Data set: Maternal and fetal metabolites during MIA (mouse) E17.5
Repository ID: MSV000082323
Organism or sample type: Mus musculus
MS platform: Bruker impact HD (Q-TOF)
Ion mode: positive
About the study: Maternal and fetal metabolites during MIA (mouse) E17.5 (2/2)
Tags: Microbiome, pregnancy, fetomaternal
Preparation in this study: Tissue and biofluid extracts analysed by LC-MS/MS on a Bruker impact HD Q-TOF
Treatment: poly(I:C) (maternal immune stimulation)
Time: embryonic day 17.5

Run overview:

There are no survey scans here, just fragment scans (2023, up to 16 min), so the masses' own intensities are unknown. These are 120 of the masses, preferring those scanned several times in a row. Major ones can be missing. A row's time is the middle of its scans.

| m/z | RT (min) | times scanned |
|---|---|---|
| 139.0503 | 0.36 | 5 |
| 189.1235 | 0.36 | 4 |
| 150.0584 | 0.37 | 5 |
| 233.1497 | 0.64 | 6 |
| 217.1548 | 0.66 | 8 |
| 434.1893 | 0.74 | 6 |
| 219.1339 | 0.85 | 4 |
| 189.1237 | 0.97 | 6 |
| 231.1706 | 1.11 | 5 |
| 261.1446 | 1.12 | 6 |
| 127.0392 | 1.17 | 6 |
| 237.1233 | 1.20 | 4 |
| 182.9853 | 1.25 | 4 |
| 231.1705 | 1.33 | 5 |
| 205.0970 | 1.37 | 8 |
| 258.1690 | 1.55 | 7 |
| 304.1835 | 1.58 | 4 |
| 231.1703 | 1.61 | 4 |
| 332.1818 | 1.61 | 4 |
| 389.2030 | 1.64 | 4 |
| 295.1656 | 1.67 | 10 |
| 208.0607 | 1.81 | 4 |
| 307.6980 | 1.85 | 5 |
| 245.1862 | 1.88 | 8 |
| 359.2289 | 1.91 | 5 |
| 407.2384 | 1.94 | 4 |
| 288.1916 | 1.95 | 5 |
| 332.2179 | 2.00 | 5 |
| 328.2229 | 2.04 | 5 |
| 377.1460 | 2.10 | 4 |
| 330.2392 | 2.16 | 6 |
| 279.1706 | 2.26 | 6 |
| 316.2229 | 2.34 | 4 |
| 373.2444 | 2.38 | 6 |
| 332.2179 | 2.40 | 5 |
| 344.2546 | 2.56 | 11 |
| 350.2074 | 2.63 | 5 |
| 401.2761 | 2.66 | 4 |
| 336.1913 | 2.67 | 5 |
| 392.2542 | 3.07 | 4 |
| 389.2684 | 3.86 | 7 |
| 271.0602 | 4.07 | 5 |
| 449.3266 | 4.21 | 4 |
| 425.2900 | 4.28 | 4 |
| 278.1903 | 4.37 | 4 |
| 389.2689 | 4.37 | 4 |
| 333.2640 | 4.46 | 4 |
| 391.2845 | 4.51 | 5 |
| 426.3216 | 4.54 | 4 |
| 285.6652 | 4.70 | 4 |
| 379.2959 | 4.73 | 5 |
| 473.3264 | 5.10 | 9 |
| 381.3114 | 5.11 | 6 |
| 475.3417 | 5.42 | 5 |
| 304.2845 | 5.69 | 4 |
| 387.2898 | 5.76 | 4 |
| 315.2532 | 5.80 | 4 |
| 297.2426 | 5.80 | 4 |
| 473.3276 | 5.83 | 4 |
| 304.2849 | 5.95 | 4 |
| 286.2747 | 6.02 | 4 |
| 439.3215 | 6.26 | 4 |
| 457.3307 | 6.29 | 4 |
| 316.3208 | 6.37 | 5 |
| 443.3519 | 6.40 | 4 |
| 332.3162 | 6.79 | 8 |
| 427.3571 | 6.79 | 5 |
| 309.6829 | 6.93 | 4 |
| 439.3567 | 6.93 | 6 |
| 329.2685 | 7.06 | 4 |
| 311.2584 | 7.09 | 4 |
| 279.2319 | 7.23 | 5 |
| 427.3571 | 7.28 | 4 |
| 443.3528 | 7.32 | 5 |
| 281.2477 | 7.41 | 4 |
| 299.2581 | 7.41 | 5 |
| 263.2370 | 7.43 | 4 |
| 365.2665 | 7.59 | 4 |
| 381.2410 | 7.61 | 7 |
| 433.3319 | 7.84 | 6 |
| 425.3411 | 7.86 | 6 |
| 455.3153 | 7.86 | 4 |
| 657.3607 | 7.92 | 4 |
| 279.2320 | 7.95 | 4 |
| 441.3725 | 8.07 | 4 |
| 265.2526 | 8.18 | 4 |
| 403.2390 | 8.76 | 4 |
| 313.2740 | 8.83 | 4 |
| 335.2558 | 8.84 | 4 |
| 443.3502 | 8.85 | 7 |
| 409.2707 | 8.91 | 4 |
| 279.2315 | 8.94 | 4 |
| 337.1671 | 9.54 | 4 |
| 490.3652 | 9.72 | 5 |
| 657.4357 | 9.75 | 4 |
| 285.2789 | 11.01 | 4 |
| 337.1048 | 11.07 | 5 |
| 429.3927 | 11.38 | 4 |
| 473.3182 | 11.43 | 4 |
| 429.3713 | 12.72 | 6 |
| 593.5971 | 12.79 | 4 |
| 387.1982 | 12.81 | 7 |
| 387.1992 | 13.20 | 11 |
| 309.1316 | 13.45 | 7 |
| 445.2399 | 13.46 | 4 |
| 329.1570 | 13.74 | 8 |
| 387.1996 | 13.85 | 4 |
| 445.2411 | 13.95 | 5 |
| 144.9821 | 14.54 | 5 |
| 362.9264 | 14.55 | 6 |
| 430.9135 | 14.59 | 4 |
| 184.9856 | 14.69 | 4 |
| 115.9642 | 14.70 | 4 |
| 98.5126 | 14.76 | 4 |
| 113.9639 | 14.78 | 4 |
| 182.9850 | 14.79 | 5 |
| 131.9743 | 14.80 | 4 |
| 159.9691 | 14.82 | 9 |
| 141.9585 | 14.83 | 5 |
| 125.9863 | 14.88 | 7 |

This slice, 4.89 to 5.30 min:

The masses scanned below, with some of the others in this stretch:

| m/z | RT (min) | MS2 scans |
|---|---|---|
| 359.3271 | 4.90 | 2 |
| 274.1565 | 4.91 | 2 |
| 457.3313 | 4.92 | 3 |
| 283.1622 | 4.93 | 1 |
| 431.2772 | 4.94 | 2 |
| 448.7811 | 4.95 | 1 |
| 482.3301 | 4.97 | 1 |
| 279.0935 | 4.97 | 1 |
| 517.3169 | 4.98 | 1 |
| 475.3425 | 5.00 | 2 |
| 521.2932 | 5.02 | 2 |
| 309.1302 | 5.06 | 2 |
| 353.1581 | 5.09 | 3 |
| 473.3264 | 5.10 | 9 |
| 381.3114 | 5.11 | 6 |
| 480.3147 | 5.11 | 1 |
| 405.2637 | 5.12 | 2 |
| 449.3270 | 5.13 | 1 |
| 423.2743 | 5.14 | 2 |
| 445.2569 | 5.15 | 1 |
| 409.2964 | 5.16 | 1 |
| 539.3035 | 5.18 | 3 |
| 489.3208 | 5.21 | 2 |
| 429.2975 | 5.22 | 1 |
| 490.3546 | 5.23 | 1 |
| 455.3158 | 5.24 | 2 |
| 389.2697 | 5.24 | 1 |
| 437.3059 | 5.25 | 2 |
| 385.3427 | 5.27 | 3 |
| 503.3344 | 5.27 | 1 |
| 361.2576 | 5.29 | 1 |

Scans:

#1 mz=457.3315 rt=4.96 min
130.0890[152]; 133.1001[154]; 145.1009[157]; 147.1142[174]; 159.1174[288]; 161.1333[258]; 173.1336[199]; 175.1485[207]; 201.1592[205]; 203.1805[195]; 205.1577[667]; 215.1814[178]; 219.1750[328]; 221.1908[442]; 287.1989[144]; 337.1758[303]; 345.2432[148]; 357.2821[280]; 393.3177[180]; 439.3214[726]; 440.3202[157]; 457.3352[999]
Fragments: 439.3214 C29H43O3+, 205.1577 C14H21O+. Best ion formula, uncertain: C29H45O4+.

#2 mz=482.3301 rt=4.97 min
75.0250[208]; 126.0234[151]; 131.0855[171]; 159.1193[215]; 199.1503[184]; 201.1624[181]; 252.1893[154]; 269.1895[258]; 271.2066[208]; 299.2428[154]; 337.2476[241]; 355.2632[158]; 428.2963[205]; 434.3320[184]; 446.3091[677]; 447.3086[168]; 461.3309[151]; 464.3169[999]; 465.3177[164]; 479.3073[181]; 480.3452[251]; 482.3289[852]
Neutral losses: 2 H2O to 446.3091, 3 H2O to 428.2963. Fragments with one fitting formula: 131.0855 C10H11+. Formula: undetermined. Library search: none.

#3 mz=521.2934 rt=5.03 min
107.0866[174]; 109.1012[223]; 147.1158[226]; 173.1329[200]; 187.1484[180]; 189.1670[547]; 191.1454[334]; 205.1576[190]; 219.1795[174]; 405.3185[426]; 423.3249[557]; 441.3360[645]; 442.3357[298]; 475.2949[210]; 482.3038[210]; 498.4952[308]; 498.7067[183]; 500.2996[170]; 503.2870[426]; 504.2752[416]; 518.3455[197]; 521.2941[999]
Neutral losses: SO3 to 441.3360. Best ion formula, uncertain: C29H45O6S+.

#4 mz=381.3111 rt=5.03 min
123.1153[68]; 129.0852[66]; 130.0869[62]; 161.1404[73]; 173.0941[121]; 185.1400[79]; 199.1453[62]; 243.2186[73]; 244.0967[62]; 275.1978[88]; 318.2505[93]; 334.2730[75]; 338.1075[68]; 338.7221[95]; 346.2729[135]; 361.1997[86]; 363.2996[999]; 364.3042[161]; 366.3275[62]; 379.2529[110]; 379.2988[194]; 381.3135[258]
Neutral losses: H2O to 363.2996, H2O + NH3 to 346.2729. Fragment formulas: 363.2996 C22H39N2O2+, 346.2729 C22H36NO2+. Best ion formula, uncertain: C22H41N2O3+.

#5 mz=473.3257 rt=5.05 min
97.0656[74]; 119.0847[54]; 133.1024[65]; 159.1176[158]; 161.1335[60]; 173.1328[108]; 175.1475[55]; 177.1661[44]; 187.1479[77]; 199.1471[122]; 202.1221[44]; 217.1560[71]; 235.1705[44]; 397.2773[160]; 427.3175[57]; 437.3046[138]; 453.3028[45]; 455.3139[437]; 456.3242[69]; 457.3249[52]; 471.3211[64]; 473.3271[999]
Composition C29H45O5+; not identified further.

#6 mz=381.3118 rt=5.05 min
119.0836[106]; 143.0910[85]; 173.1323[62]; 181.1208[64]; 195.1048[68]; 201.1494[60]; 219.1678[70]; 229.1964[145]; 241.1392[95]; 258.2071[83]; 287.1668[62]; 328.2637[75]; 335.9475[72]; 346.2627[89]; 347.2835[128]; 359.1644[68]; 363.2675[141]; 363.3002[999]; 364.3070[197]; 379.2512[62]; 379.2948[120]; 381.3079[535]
Neutral losses: H2O to 363.3002. Candidate ion formulas, none certain: C22H41N2O3+ 0.83. The first would be C22H40N2O3 as [M+H]+. Assuming C22H41N2O3+: fragments: 363.3002 C22H39N2O2+, 328.2637 C22H34NO+, 258.2071 C14H28NO3+, 173.1323 C13H17+. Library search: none.

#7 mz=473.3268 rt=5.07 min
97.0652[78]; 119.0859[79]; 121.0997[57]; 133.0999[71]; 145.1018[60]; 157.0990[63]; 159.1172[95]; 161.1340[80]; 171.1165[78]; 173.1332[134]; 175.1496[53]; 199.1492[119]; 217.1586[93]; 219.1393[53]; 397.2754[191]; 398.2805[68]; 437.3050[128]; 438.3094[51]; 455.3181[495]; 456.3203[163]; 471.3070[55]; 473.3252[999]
Peaks explained: 455.3181 C29H43O4+, 437.3050 C29H41O3+, 397.2754 C26H37O3+, 173.1332 C13H17+. Composition C29H45O5+; not identified further.

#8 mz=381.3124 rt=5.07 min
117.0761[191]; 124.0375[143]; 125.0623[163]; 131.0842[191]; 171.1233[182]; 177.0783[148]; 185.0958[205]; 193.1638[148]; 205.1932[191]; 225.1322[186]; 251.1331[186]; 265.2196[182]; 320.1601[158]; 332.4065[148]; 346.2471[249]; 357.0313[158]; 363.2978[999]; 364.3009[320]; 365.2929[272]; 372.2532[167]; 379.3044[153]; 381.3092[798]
Best ion formula, uncertain: C22H41N2O3+. This scan alone may not settle the call. Some main peaks are unassigned, so the spectrum may be mixed.

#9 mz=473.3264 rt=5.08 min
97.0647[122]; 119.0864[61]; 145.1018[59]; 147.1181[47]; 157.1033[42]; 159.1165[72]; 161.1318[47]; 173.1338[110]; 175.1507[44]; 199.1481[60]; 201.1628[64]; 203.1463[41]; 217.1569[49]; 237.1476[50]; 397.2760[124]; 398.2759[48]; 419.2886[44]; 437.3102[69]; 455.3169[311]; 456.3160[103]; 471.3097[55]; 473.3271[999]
Assigned product ions: 455.3169 C29H43O4+, 397.2760 C26H37O3+. Composition C29H45O5+; not identified further.

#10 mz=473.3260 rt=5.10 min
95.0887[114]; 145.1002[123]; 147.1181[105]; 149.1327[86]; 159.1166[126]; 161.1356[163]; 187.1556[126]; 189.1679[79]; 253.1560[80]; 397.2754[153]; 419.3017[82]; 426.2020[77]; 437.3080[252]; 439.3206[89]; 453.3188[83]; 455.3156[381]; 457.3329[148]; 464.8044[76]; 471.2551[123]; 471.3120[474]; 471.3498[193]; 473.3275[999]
Neutral losses: H2O to 455.3156, 2 H2O to 437.3080. Fragments: 455.3156 C29H43O4+, 437.3080 C29H41O3+, 397.2754 C26H37O3+, 159.1166 C12H15+. Best ion formula, uncertain: C29H45O5+.

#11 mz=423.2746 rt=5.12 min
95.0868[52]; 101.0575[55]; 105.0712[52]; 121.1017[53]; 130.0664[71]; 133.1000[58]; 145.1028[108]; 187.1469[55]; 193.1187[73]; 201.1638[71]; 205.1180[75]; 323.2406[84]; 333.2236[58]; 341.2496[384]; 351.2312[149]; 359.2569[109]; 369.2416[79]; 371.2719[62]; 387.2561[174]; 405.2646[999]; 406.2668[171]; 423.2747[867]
Neutral losses: H2O to 405.2646, 2 H2O to 387.2561, CH2O2 + H2O to 359.2569. Assigned product ions: 405.2646 C24H37O5+, 387.2561 C24H35O4+, 359.2569 C23H35O3+, 351.2312 C24H31O2+, 341.2496 C23H33O2+, 323.2406 C16H35O6+. C24H39O6+; most likely C24H38O6 as [M+H]+. No structure assigned.

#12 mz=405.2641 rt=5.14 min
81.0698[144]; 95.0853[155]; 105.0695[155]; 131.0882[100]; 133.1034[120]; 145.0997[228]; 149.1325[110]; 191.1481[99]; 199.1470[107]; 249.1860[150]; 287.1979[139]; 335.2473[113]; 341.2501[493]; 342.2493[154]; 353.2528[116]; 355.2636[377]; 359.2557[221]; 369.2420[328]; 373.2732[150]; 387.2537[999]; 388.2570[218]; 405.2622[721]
Neutral losses: H2O to 387.2537, 2 H2O to 369.2420, CH2O2 + H2O to 341.2501. Fragment formulas: 387.2537 C24H35O4+, 369.2420 C24H33O3+, 359.2557 C23H35O3+, 341.2501 C23H33O2+. C24H37O5+; most likely C24H36O5 as [M+H]+. No structure assigned.

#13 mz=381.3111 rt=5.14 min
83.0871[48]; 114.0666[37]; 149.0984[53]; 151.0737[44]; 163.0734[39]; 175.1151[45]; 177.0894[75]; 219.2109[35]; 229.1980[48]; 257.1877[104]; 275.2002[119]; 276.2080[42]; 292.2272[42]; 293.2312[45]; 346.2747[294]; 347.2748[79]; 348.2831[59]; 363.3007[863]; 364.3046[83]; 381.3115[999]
Neutral losses: H2O to 363.3007, H2O + NH3 to 346.2747. Fragments: 363.3007 C22H39N2O2+, 346.2747 C22H36NO2+, 257.1877 C13H25N2O3+. C22H41N2O3+; most likely C22H40N2O3 as [M+H]+. No structure assigned.

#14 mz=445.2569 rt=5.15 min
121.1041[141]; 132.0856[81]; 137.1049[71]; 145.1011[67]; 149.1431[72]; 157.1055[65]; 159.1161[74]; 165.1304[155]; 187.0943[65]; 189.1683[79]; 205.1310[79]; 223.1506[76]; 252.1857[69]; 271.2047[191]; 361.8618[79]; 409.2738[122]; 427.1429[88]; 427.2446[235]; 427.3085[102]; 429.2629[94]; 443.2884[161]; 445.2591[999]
Comes out with scan 11, and together they fit one molecule, C24H38O6, as [M+H]+ there and [M+Na]+ here. The ion is then C24H38NaO6+.

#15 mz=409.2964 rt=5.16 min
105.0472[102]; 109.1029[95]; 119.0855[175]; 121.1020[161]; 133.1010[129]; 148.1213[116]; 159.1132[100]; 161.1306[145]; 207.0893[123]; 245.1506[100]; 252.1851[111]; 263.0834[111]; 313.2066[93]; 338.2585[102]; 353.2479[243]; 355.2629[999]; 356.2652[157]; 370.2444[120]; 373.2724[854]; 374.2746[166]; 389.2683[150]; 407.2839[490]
Assigned product ions: 373.2724 C24H37O3+, 355.2629 C24H35O2+, 133.1010 C10H13+, 121.1020 C9H13+, 119.0855 C9H11+. Composition C24H41O5+; not identified further. Likely class: Steroids and steroid derivatives.

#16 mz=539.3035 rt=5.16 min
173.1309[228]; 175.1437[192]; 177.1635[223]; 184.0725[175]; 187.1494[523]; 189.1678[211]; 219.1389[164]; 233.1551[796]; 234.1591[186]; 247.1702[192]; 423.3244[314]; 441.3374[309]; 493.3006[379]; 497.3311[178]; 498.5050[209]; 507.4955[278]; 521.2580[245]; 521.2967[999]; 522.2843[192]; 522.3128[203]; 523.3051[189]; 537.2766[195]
Neutral losses: CH2O2 to 493.3006. Fragment formulas: 521.2967 C29H45O6S+, 233.1551 C15H21O2+. Best ion formula, uncertain: C29H47O7S+.

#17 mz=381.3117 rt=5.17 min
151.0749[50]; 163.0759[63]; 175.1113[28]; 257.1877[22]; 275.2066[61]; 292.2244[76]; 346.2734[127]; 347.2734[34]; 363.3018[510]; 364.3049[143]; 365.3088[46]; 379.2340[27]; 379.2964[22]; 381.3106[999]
Neutral losses: H2O to 363.3018, H2O + NH3 to 346.2734. Fragment formulas: 363.3018 C22H39N2O2+, 346.2734 C22H36NO2+. Best ion formula, uncertain: C22H41N2O3+.

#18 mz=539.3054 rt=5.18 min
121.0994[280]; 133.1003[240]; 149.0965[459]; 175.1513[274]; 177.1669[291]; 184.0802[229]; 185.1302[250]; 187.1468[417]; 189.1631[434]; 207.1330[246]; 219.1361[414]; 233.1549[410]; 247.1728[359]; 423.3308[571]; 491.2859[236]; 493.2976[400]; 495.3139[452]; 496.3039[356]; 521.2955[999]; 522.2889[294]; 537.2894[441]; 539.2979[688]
Neutral losses: H2O to 521.2955, CO2 to 495.3139, CH2O2 to 493.2976. Formula: undetermined. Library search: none.

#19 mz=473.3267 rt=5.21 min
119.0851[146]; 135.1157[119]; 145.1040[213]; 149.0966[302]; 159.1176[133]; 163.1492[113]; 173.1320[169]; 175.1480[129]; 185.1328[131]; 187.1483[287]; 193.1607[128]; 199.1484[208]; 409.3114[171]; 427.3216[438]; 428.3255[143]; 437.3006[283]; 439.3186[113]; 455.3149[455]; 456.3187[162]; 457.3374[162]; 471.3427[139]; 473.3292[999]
Neutral losses: H2O to 455.3149, CH2O2 to 427.3216, CH2O2 + H2O to 409.3114. Assigned ions: 455.3149 C29H43O4+, 427.3216 C28H43O3+, 187.1483 C14H19+, 149.0966 C10H13O+. C29H45O5+; most likely C29H44O5 as [M+H]+. No structure assigned.

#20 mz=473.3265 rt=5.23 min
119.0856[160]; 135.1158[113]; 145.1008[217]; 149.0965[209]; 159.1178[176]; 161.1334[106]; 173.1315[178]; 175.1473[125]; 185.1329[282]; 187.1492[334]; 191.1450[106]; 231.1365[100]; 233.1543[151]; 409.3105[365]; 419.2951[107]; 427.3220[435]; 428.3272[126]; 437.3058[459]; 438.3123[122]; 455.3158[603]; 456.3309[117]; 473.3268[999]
Assigned product ions: 455.3158 C29H43O4+, 437.3058 C29H41O3+, 427.3220 C28H43O3+. Composition C29H45O5+; not identified further.

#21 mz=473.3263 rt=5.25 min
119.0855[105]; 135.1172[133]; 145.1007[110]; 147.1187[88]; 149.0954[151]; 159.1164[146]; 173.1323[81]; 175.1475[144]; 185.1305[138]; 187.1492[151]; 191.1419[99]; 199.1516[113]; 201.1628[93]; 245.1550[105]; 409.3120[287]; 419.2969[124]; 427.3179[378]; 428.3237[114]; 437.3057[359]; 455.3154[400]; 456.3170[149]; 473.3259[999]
Fragment formulas: 455.3154 C29H43O4+, 437.3057 C29H41O3+, 427.3179 C28H43O3+, 409.3120 C28H41O2+, 187.1492 C14H19+, 149.0954 C10H13O+. Composition C29H45O5+; not identified further.

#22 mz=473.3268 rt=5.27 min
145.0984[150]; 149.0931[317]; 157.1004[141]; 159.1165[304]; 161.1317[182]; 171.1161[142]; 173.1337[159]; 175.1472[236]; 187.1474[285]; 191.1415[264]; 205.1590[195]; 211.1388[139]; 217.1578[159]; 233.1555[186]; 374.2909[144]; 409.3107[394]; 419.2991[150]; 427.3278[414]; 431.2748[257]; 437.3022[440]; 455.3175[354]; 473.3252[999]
Neutral losses: H2O to 455.3175, CH2O2 + H2O to 409.3107. Assigned ions: 455.3175 C29H43O4+, 437.3022 C29H41O3+, 409.3107 C28H41O2+. C29H45O5+; most likely C29H44O5 as [M+H]+. No structure assigned.

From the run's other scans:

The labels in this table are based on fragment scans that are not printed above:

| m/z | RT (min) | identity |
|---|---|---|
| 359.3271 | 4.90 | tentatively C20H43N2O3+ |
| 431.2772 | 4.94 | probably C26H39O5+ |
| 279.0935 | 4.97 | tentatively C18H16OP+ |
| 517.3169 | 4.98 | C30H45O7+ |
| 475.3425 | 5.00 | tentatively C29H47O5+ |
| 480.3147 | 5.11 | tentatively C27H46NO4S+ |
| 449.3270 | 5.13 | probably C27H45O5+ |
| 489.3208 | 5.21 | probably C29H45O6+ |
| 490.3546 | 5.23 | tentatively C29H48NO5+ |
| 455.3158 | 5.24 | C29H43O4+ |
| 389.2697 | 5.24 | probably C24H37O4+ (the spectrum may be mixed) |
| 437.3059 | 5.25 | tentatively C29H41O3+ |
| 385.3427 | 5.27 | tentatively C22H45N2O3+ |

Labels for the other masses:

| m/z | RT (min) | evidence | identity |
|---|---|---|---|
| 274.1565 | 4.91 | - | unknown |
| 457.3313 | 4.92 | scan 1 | tentatively C29H45O4+ |
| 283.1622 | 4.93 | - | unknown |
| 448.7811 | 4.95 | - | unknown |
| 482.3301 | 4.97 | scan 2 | unknown |
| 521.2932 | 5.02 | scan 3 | tentatively C29H45O6S+ |
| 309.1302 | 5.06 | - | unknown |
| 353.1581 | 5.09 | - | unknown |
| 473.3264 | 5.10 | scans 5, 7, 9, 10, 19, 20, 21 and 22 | probably C29H44O5 [M+H]+ |
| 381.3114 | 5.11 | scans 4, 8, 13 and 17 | probably C22H40N2O3 [M+H]+ |
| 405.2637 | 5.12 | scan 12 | probably C24H36O5 [M+H]+ |
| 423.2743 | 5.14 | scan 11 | probably C24H38O6 [M+H]+ |
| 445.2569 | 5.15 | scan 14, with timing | probably [M+Na]+ of the molecule that gives 423.2743 (C24H38O6) |
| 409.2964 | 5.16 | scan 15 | C24H41O5+ |
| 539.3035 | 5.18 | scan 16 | tentatively C29H47O7S+ |
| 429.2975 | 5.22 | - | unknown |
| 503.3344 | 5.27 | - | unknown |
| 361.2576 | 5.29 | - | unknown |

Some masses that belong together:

- At 5.14 min, 2 masses probably come from one molecule, C24H38O6: 423.2743 [M+H]+ and 445.2569 [M+Na]+.